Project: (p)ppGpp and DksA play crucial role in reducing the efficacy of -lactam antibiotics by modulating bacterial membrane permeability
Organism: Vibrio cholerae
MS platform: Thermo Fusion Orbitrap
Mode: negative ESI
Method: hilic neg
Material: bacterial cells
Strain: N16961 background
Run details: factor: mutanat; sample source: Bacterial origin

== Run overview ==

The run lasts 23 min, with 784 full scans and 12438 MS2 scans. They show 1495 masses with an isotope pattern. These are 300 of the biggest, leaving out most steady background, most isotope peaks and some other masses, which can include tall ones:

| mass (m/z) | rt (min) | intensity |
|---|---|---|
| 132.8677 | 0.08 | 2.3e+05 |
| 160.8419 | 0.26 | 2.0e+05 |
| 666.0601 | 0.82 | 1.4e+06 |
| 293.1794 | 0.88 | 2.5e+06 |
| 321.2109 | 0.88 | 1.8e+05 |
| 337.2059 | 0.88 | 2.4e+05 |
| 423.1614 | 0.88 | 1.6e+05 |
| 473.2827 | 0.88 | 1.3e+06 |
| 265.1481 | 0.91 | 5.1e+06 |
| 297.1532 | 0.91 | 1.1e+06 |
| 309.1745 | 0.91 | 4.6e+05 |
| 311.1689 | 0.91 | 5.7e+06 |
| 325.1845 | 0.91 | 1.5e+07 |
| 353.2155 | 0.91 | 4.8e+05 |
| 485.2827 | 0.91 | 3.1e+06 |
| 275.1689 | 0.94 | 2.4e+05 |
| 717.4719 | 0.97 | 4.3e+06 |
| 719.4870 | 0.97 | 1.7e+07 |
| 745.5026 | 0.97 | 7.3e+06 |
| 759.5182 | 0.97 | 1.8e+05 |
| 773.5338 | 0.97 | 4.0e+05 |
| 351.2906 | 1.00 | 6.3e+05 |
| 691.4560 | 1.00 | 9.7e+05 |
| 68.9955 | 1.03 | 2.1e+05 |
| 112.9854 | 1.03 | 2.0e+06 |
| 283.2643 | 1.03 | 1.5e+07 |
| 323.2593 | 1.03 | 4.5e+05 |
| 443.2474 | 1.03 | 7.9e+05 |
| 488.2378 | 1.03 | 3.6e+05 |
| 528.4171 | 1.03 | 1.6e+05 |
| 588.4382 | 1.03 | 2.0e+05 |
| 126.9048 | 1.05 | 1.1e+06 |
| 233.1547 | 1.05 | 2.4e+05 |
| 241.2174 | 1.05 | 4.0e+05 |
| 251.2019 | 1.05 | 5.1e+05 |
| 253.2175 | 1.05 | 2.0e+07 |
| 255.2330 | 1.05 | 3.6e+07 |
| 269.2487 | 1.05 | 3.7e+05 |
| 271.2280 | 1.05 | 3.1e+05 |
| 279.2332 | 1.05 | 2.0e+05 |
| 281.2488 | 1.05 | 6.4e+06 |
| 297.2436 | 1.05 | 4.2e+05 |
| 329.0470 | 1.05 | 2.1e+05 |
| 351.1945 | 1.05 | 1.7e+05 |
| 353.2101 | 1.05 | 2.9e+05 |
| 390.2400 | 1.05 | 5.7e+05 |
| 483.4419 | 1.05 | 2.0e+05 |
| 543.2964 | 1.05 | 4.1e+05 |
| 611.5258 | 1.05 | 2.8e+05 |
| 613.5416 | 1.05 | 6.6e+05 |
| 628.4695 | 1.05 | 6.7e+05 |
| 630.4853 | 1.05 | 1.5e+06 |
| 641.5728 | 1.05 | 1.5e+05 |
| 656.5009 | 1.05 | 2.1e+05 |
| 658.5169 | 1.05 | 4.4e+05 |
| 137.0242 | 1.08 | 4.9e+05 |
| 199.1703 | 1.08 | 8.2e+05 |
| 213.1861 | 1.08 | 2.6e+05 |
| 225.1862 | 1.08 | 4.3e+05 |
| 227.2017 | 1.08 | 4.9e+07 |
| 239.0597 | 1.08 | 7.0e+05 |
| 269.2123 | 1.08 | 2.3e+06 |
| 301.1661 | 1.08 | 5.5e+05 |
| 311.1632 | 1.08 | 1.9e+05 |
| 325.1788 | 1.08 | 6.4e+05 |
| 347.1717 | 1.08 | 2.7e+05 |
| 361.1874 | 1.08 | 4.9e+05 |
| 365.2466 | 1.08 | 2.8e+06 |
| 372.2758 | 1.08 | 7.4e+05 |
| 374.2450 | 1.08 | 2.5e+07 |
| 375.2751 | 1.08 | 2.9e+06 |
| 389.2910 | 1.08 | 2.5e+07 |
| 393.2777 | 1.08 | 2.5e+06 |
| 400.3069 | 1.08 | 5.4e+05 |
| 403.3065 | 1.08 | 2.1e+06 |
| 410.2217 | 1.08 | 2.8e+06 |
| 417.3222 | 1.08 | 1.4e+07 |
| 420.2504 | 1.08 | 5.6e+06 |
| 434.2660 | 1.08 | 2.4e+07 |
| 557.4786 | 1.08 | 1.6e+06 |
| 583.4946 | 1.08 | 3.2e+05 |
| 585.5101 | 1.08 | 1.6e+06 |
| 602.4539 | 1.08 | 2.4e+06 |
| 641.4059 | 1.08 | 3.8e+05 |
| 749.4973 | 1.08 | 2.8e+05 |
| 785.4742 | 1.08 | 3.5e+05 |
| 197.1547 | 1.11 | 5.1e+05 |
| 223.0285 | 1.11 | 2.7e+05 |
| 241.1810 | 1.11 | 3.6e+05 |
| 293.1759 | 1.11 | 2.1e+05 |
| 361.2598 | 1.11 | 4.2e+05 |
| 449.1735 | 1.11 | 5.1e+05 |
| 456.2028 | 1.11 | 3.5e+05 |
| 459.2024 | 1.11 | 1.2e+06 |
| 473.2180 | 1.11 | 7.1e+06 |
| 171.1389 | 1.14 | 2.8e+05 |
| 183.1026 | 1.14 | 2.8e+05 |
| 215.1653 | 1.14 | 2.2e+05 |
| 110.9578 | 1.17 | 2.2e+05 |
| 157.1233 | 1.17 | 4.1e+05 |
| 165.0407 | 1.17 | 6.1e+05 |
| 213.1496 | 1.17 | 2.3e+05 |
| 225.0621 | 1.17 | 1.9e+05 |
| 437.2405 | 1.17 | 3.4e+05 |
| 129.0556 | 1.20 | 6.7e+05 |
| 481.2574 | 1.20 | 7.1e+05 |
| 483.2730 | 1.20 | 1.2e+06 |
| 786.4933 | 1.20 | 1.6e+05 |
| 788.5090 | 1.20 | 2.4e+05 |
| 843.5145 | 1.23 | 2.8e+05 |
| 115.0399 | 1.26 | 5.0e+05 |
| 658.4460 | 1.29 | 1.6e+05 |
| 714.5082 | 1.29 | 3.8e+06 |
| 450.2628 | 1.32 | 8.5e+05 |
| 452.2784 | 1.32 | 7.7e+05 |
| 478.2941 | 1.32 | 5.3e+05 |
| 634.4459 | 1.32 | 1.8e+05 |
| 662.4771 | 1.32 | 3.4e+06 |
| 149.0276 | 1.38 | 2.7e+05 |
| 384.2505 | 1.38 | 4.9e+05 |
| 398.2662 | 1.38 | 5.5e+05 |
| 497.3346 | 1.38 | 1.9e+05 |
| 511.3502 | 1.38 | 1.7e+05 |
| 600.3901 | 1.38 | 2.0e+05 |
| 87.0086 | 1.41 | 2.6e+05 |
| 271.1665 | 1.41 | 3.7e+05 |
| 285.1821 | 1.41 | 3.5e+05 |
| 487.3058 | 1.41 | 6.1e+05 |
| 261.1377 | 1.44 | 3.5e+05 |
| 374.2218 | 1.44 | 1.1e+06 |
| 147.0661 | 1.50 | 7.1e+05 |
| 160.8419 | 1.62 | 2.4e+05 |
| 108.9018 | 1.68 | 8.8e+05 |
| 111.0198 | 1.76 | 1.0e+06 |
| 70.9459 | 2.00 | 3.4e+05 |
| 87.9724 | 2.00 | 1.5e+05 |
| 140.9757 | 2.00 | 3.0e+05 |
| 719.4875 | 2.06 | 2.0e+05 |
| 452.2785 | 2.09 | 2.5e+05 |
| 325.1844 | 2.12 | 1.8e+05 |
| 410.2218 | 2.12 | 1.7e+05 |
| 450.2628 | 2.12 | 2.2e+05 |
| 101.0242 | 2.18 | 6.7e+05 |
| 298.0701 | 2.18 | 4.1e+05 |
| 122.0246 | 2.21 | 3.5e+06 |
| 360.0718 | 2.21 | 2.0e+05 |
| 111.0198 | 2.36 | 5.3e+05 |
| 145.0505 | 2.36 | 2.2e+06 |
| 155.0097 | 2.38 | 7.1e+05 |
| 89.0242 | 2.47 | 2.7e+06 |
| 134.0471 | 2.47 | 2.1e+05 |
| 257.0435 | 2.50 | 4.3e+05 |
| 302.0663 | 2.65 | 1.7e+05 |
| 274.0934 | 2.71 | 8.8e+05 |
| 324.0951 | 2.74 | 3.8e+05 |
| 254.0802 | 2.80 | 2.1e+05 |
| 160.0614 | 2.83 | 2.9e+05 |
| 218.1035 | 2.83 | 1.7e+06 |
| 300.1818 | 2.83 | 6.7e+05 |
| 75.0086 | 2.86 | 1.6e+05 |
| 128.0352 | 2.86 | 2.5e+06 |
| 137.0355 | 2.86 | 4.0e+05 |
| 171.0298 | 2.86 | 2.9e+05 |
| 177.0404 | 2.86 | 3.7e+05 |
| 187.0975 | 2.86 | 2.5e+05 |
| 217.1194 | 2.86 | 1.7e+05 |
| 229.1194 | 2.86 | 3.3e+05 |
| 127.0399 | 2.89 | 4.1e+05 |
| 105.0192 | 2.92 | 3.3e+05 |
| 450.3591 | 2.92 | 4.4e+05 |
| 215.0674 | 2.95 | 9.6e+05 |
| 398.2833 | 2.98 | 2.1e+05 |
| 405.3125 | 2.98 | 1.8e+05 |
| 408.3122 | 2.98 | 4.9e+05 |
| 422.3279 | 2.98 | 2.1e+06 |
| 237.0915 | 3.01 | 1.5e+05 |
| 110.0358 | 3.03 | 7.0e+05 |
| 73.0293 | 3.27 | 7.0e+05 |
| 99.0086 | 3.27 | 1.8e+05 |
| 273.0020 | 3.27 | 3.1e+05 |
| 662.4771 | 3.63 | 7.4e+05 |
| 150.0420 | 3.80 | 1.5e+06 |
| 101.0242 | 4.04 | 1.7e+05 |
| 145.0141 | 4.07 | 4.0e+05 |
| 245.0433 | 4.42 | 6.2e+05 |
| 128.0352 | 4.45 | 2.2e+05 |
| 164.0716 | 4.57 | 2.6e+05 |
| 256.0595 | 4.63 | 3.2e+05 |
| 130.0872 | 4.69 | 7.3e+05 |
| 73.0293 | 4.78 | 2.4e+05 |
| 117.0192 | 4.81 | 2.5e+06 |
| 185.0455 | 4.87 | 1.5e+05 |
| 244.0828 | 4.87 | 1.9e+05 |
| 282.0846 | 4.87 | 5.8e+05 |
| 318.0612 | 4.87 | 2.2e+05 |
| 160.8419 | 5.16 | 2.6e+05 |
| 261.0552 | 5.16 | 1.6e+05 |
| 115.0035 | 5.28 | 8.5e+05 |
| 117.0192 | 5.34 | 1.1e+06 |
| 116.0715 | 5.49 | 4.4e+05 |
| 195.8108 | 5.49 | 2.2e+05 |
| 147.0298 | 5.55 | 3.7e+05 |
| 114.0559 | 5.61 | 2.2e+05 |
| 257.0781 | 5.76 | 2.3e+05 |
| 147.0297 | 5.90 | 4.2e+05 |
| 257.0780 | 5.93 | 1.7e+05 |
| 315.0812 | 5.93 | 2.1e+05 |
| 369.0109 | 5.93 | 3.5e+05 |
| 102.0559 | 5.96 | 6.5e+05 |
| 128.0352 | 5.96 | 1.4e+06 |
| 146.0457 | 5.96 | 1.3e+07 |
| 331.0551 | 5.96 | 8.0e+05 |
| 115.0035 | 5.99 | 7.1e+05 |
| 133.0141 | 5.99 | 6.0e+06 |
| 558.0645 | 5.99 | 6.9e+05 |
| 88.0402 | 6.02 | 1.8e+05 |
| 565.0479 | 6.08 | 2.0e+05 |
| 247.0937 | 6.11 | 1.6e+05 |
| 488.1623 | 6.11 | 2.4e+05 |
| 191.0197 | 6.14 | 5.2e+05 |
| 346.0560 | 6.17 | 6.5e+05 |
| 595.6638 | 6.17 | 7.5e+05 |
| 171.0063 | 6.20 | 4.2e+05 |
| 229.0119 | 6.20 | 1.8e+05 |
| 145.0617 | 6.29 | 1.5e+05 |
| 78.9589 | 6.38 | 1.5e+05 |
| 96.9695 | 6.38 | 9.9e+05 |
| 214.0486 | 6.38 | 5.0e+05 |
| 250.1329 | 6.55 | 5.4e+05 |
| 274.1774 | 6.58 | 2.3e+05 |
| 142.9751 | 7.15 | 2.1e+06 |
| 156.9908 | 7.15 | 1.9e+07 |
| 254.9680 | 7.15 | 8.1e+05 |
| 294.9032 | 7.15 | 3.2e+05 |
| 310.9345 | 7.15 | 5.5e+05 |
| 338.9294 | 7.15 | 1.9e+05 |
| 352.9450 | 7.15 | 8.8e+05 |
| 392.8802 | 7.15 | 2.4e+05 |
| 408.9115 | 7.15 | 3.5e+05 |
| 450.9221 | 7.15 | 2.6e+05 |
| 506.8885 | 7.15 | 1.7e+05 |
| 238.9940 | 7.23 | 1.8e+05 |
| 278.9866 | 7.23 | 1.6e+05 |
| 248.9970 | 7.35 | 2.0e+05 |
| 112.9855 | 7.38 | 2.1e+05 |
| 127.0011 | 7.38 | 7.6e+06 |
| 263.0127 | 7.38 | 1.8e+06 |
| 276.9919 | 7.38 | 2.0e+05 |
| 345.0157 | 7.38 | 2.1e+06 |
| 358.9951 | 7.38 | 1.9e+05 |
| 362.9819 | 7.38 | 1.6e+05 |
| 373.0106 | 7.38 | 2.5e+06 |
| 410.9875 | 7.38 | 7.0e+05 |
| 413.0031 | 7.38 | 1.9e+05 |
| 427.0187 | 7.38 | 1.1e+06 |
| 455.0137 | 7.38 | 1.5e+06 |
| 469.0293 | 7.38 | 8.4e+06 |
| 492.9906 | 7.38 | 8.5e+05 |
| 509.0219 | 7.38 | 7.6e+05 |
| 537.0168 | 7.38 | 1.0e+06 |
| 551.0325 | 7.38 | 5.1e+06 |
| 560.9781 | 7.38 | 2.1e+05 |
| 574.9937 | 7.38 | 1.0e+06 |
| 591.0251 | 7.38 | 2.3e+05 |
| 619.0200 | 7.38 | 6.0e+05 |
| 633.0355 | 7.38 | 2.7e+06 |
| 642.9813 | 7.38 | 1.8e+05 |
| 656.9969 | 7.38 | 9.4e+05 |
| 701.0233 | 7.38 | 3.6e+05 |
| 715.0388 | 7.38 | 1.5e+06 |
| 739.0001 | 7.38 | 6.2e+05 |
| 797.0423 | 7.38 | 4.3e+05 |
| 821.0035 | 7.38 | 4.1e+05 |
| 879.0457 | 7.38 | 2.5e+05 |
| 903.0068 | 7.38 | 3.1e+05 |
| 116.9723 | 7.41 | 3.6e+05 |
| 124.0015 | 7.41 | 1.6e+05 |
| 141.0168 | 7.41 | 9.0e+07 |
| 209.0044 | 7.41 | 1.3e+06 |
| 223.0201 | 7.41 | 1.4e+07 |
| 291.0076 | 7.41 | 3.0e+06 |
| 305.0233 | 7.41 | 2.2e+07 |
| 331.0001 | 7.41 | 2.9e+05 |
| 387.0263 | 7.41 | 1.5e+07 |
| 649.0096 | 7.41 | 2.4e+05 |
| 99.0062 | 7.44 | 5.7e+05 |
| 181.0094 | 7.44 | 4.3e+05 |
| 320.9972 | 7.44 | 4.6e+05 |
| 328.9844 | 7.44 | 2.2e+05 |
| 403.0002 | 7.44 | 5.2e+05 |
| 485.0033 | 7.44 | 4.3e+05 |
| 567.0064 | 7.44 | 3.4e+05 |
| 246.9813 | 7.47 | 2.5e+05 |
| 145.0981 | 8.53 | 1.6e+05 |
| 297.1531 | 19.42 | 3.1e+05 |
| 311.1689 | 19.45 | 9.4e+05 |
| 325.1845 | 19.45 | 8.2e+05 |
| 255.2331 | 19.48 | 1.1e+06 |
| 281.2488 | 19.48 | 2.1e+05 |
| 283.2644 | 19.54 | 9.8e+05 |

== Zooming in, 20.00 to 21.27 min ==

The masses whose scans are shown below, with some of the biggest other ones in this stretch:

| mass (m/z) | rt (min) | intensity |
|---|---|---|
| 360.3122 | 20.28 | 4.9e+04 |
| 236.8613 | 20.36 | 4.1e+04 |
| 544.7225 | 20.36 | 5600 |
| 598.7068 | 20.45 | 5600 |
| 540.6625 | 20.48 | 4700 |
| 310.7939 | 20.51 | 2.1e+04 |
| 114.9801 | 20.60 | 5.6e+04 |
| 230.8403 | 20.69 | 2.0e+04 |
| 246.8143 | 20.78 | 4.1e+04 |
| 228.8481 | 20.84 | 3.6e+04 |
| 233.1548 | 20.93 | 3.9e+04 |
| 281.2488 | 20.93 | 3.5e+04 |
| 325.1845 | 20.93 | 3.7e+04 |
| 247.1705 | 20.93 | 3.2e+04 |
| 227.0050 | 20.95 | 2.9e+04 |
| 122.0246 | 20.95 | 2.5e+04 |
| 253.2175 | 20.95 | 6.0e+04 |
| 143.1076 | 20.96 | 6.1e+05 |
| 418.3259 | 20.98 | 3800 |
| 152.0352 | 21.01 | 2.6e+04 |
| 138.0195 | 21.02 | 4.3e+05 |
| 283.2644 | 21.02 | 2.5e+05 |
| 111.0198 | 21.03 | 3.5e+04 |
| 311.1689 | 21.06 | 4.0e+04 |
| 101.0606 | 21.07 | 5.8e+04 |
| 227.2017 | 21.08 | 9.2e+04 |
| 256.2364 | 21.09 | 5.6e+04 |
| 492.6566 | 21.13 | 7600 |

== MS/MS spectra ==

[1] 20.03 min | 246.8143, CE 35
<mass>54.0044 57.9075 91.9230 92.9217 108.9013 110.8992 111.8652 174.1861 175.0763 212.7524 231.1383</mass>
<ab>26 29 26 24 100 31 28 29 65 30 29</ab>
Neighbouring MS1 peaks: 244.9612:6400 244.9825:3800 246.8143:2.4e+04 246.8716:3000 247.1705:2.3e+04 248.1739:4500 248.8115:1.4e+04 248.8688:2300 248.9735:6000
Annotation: Likely inorganic or metal-containing ion. Confidence 0.65. The spectrum may be mixed.

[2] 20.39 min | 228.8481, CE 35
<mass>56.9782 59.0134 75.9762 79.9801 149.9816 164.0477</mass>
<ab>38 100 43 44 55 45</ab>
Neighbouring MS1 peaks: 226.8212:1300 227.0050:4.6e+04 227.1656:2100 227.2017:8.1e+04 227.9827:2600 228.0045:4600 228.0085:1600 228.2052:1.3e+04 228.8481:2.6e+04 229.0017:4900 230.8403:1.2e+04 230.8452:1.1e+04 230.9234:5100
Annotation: Likely inorganic or metal-containing ion. Confidence 0.65.

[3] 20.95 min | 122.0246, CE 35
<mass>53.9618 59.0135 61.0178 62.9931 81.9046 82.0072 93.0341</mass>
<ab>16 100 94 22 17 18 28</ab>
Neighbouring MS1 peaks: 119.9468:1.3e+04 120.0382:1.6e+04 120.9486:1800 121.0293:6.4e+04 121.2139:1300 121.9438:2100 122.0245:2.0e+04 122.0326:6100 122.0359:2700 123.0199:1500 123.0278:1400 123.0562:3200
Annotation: Tentative composition C6H4NO2-. A better scan would help confirm this.

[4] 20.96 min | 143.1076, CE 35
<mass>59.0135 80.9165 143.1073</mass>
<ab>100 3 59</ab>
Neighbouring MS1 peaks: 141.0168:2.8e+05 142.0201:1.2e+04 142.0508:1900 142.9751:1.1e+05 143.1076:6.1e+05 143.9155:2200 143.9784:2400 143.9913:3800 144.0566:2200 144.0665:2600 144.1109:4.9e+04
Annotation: Ion C8H15O2-, likely [M-H]- of C8H16O2; structure open. Confidence 0.74.
Annotated peaks: 59.0135 C2H3O2- | 143.1073 C8H15O2- (precursor)
Possible structures for C8H16O2 [M-H]- (probability): Hexyl acetate, CCCCCCOC(C)=O, p=0.25 | not listed, p=0.75

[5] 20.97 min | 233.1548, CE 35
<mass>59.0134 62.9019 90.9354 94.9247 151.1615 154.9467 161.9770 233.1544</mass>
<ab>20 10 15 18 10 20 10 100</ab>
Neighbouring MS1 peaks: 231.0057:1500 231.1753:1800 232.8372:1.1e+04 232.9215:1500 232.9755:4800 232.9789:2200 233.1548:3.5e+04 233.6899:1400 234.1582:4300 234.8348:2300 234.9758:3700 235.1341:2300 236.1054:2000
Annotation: Tentative composition C15H21O2-. A better scan would help confirm this.

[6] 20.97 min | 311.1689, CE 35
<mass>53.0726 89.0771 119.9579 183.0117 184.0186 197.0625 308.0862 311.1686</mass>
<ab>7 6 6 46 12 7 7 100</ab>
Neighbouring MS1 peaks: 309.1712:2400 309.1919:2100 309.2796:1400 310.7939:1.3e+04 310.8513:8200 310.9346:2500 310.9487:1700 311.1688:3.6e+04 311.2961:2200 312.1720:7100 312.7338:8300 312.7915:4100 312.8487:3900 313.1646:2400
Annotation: Ion C17H27O3S-, likely [M-H]- of C17H28O3S; structure open. A better scan would help confirm this. Confidence 0.92.
Annotated peaks: 183.0117 C8H7O3S- | 184.0186 C8H8O3S-• | 311.1686 C17H27O3S- (precursor)
Possible structures for C17H28O3S [M-H]- (probability): 4-undecan-3-ylbenzenesulfonic acid, CCCCCCCCC(CC)c1ccc(S(=O)(=O)O)cc1, p=0.10 | C11-LAS, CCCCCCC(CCCC)c1ccc(S(=O)(=O)O)cc1, p=0.04 | 4-undecan-4-ylbenzenesulfonic acid, CCCCCCCC(CCC)c1ccc(S(=O)(=O)O)cc1 (in silico), p=0.03 | not listed, p=0.83

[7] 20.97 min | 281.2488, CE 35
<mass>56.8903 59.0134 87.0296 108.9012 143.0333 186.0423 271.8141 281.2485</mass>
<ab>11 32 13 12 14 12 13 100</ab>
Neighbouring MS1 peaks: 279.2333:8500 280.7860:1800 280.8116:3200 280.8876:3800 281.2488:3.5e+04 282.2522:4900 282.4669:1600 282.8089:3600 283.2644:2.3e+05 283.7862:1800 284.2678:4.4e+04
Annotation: Tentative composition C18H33O2-. A better scan would help confirm this.

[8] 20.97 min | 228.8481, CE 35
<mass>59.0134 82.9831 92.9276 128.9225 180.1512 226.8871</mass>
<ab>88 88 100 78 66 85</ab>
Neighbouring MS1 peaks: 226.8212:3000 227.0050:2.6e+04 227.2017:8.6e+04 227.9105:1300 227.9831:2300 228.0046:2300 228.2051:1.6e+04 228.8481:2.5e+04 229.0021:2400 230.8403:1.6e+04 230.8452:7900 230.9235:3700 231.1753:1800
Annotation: Likely inorganic or metal-containing ion. Confidence 0.65.

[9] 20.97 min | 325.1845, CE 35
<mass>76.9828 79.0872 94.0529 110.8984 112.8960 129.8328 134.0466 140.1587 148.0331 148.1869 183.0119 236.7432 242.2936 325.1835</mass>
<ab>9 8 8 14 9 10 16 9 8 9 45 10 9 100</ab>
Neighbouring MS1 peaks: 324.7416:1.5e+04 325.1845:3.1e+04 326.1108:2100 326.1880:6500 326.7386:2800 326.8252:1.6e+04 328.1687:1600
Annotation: Tentative composition C18H29O3S-. A better scan would help confirm this.

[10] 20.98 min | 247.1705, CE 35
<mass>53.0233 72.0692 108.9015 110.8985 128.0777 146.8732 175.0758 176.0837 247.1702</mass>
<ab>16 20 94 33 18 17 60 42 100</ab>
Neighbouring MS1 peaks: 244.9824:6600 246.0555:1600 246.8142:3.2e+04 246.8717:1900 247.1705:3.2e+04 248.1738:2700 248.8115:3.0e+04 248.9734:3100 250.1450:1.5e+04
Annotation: Tentative composition C16H23O2-. The spectrum may be mixed.

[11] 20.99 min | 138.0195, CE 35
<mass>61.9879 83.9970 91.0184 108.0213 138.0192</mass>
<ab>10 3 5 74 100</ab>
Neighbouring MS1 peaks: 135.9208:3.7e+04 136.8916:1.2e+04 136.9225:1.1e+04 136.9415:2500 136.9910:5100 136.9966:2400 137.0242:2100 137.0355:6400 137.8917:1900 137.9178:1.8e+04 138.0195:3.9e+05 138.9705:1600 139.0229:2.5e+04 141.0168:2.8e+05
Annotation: The ion is C6H4NO3-.

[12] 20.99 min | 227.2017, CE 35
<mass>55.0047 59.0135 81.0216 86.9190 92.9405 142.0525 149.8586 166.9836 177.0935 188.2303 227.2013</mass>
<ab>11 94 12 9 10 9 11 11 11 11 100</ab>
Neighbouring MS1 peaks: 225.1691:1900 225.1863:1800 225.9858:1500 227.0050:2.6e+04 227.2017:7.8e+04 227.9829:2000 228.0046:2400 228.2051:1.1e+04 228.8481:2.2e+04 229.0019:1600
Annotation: The ion is C14H27O2-.

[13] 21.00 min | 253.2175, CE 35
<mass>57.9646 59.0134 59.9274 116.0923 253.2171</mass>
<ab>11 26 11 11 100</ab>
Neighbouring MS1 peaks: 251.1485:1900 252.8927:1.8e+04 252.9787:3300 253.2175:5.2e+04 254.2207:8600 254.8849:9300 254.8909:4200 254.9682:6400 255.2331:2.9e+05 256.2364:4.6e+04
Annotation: Tentative composition C16H29O2-.

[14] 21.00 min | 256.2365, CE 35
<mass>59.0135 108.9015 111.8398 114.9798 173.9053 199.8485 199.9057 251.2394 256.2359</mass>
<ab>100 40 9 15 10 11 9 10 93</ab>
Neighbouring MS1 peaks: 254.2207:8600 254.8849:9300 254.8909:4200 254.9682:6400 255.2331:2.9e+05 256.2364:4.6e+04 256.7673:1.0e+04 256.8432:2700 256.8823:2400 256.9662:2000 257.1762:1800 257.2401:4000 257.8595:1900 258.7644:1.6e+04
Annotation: The ion is C16H31O2-. The selected precursor is its M+1 isotope peak. Confidence 0.91.

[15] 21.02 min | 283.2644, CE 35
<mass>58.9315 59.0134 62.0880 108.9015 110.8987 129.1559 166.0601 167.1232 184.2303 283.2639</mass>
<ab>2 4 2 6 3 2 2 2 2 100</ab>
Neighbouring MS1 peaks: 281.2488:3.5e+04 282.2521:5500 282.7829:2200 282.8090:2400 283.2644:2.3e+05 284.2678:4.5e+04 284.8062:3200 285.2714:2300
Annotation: Tentative composition C18H35O2-.

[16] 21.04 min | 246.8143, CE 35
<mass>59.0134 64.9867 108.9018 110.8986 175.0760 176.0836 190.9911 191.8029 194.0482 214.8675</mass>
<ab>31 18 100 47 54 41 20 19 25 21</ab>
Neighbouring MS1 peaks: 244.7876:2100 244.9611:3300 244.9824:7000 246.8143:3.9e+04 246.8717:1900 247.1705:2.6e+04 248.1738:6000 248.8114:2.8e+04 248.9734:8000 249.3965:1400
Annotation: Likely inorganic or metal-containing ion. A better scan would help confirm this. Confidence 0.78.

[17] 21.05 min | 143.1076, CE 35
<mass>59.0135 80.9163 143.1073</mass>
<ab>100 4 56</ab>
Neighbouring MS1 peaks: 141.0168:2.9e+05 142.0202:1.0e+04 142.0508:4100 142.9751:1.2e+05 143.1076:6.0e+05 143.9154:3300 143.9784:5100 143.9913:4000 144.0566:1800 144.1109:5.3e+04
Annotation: Ion C8H15O2-, likely [M-H]- of C8H16O2; structure open. Confidence 0.77.
Annotated peaks: 59.0135 C2H3O2- | 143.1073 C8H15O2- (precursor)
Possible structures for C8H16O2 [M-H]- (probability): Hexyl acetate, CCCCCCOC(C)=O, p=0.25 | not listed, p=0.75

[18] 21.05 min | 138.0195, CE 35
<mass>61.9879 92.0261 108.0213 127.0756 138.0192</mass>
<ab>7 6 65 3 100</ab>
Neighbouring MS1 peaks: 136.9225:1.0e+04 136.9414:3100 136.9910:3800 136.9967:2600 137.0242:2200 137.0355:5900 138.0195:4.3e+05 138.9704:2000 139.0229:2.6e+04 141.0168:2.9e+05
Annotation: The ion is C6H4NO3-.

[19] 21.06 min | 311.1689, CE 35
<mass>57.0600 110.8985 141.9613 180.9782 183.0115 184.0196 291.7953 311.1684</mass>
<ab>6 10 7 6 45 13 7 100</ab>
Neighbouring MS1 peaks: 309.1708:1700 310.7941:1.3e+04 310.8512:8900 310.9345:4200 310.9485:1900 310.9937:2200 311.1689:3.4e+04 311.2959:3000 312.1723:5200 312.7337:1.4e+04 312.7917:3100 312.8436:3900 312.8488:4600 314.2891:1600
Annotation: Tentative composition C17H27O3S-. Confidence 0.55.
Annotated peaks: 183.0115 C8H7O3S- | 184.0196 C8H8O3S-• | 311.1684 C17H27O3S- (precursor)
Possible structures for C17H28O3S [M-H]- (probability): 4-undecan-3-ylbenzenesulfonic acid, CCCCCCCCC(CC)c1ccc(S(=O)(=O)O)cc1, p=0.15 | 4-undecylbenzenesulfonic acid, CCCCCCCCCCCc1ccc(S(=O)(=O)O)cc1, p=0.05 | not listed, p=0.80

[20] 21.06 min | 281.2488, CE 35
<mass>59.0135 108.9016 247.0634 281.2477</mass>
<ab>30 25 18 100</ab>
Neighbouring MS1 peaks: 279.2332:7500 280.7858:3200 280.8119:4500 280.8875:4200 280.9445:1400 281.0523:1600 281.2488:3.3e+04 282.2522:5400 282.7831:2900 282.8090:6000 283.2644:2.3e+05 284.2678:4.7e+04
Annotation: Tentative composition C18H33O2-.

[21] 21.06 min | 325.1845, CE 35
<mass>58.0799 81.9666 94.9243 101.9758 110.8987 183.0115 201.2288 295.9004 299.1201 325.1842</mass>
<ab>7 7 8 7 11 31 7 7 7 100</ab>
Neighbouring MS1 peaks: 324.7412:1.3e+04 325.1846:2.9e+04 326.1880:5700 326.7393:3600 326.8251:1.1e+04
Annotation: The ion is C18H29O3S-. A better scan would help confirm this.

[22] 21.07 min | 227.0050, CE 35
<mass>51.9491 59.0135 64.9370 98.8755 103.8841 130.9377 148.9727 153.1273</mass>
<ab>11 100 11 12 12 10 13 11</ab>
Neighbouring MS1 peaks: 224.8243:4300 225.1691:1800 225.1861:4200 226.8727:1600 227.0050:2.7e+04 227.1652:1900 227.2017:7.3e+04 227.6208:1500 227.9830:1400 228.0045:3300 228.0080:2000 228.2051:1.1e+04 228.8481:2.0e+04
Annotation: Likely inorganic or metal-containing ion. Confidence 0.65. The spectrum may be mixed.

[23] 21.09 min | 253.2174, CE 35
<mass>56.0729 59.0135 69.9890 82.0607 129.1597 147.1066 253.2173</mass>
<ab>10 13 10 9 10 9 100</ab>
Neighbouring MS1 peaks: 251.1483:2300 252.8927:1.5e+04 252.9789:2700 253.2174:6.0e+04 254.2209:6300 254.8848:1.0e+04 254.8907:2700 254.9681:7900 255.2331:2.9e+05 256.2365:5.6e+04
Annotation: Tentative composition C16H29O2-.

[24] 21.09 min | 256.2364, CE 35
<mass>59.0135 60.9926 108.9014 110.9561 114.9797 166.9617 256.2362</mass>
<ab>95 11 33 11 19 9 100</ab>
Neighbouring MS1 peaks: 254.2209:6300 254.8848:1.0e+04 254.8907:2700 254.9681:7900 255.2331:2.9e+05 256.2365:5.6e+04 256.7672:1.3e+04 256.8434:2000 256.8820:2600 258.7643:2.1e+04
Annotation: The ion is C16H31O2-. The selected precursor is its M+1 isotope peak. Confidence 0.91.

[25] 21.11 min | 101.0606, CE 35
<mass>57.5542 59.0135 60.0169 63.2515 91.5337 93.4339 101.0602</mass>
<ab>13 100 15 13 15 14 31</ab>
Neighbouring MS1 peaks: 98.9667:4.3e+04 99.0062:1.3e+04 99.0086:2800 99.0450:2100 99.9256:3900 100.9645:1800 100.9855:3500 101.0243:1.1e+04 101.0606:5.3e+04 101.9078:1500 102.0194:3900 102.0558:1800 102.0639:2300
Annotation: Ion C5H9O2-, likely [M-H]- of C5H10O2; structure open. Confidence 0.78.
Annotated peaks: 59.0135 C2H3O2- | 101.0602 C5H9O2- (precursor)
Possible structures for C5H10O2 [M-H]- (probability): Propyl acetate, CCCOC(C)=O, p=0.14 | Isopropyl acetate, CC(=O)OC(C)C, p=0.11 | not listed, p=0.75

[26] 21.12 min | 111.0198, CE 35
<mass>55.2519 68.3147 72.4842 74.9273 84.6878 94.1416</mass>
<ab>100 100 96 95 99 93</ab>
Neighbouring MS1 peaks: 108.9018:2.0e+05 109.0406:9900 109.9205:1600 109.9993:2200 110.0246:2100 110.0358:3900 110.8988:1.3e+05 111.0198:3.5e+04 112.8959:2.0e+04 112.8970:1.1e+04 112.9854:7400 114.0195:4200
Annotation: The ion is C4H3N2O2-. A better scan would help confirm this. Much of the strong signal is not assigned to this ion. The spectrum may be mixed.

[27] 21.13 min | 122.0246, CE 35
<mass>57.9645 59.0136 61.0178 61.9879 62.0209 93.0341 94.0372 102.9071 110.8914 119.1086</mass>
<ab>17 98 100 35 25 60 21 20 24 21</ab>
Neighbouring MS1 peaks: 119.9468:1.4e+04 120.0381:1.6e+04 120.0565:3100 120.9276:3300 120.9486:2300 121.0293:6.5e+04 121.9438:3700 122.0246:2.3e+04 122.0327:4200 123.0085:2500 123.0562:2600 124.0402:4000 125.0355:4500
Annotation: Tentative composition C6H4NO2-. A better scan would help confirm this. Much of the strong signal is not assigned to this ion.

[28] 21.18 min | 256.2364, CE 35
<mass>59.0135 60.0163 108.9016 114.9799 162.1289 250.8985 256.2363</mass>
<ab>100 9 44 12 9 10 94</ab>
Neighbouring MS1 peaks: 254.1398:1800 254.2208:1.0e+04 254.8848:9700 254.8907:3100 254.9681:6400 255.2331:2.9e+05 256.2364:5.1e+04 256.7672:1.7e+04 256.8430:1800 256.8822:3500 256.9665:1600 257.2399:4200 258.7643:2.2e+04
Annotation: Ion C16H31O2-, likely [M-H]- of C16H32O2; structure open. The selected precursor is its M+1 isotope peak. Confidence 0.84.

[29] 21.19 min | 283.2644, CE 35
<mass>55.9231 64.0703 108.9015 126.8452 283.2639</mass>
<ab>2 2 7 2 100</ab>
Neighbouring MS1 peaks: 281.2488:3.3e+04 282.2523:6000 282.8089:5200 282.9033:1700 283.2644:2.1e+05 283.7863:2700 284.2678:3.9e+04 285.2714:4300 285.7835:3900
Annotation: Tentative composition C18H35O2-.

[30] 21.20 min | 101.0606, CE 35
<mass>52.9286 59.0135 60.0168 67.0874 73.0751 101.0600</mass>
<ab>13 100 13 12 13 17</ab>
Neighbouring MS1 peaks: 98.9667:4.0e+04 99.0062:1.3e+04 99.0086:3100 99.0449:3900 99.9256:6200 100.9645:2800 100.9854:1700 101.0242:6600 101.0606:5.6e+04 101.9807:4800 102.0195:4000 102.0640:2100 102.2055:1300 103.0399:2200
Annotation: The ion is C5H9O2-. Confidence 0.91.
Annotated peaks: 59.0135 C2H3O2- | 101.0600 C5H9O2- (precursor)
Possible structures for C5H10O2 [M-H]- (probability): Propyl acetate, CCCOC(C)=O, p=0.10 | Isopropyl acetate, CC(=O)OC(C)C, p=0.10 | Methyl butyrate, CCCC(=O)OC, p=0.05 | not listed, p=0.75

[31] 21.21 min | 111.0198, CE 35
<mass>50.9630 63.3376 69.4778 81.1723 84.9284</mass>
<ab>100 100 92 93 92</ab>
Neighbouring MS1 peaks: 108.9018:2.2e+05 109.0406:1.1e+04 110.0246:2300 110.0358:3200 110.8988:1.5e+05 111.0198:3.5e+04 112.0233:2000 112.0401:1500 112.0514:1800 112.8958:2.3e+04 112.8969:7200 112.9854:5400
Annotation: The ion is C4H3N2O2-. A better scan would help confirm this. Much of the strong signal is not assigned to this ion. The spectrum may be mixed.

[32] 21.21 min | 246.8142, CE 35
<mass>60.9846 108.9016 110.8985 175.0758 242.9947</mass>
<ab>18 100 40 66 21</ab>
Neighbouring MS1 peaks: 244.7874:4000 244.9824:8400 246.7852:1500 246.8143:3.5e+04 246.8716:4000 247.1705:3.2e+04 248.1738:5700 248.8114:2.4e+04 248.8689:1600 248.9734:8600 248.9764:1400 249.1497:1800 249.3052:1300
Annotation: Likely inorganic or metal-containing ion. Confidence 0.80. The spectrum may be mixed.

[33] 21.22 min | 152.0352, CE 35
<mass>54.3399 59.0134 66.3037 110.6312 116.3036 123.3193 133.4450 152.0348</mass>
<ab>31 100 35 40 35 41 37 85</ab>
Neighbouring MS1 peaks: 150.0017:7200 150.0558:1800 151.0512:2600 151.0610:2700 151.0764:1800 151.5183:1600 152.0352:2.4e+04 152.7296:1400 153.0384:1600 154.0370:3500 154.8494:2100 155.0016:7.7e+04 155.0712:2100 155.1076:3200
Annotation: The ion is C7H6NO3-. A better scan would help confirm this. Much of the strong signal is not assigned to this ion.

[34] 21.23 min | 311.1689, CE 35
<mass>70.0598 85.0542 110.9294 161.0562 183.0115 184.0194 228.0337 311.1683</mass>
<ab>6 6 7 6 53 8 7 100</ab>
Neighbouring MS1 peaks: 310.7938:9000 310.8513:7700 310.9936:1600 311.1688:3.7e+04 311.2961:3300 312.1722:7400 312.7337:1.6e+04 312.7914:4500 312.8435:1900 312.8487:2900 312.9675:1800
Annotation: Tentative composition C17H27O3S-. Confidence 0.55.
Annotated peaks: 183.0115 C8H7O3S- | 184.0194 C8H8O3S-• | 311.1683 C17H27O3S- (precursor)
Possible structures for C17H28O3S [M-H]- (probability): 4-undecan-3-ylbenzenesulfonic acid, CCCCCCCCC(CC)c1ccc(S(=O)(=O)O)cc1, p=0.16 | C11-LAS, CCCCCCC(CCCC)c1ccc(S(=O)(=O)O)cc1, p=0.06 | 4-undecylbenzenesulfonic acid, CCCCCCCCCCCc1ccc(S(=O)(=O)O)cc1, p=0.06 | 4-undecan-2-ylbenzenesulfonic acid, CCCCCCCCCC(C)c1ccc(S(=O)(=O)O)cc1, p=0.04 | not listed, p=0.68

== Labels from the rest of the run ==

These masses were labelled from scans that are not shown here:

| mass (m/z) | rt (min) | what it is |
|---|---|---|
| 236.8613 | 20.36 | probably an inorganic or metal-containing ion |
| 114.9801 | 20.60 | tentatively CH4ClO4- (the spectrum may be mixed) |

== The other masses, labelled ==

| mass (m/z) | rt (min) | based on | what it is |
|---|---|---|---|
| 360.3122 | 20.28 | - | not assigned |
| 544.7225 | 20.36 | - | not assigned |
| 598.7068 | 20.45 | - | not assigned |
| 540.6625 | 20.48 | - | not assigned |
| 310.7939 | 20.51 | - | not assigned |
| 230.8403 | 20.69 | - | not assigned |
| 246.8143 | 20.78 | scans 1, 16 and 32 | probably an inorganic or metal-containing ion |
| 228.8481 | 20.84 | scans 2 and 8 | probably an inorganic or metal-containing ion |
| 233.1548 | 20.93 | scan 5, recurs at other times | tentatively C15H21O2- (perhaps background, or a peak's tail) |
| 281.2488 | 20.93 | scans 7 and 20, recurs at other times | tentatively C18H33O2- (perhaps background, or a peak's tail) |
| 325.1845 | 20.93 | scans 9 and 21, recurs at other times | tentatively C18H29O3S- (perhaps background, or a peak's tail) |
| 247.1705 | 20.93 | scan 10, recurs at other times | tentatively C16H23O2- (the spectrum may be mixed) (perhaps background, or a peak's tail) |
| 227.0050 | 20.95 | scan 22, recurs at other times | probably an inorganic or metal-containing ion (perhaps background, or a peak's tail) |
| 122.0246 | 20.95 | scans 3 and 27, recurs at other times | tentatively C6H4NO2- (perhaps background, or a peak's tail) |
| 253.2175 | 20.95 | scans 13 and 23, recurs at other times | tentatively C16H29O2- (perhaps background, or a peak's tail) |
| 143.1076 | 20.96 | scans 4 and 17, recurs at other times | probably C8H16O2 [M-H]- (perhaps background, or a peak's tail) |
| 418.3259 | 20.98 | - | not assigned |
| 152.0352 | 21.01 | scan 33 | probably C7H6NO3- (the spectrum may be mixed) |
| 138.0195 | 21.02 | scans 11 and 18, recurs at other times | probably C6H4NO3- (perhaps background, or a peak's tail) |
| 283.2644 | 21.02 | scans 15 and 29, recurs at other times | tentatively C18H35O2- (perhaps background, or a peak's tail) |
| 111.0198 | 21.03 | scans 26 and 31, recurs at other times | probably C4H3N2O2- (the spectrum may be mixed) (perhaps background, or a peak's tail) |
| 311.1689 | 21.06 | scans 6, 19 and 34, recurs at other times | probably C17H28O3S [M-H]- (perhaps background, or a peak's tail) |
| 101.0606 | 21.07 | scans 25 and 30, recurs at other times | probably C5H10O2 [M-H]- (perhaps background, or a peak's tail) |
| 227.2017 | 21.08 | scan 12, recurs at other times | probably C14H27O2- (perhaps background, or a peak's tail) |
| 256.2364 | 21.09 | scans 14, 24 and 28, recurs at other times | perhaps an isotope peak of C16H31O2- (perhaps background, or a peak's tail) |
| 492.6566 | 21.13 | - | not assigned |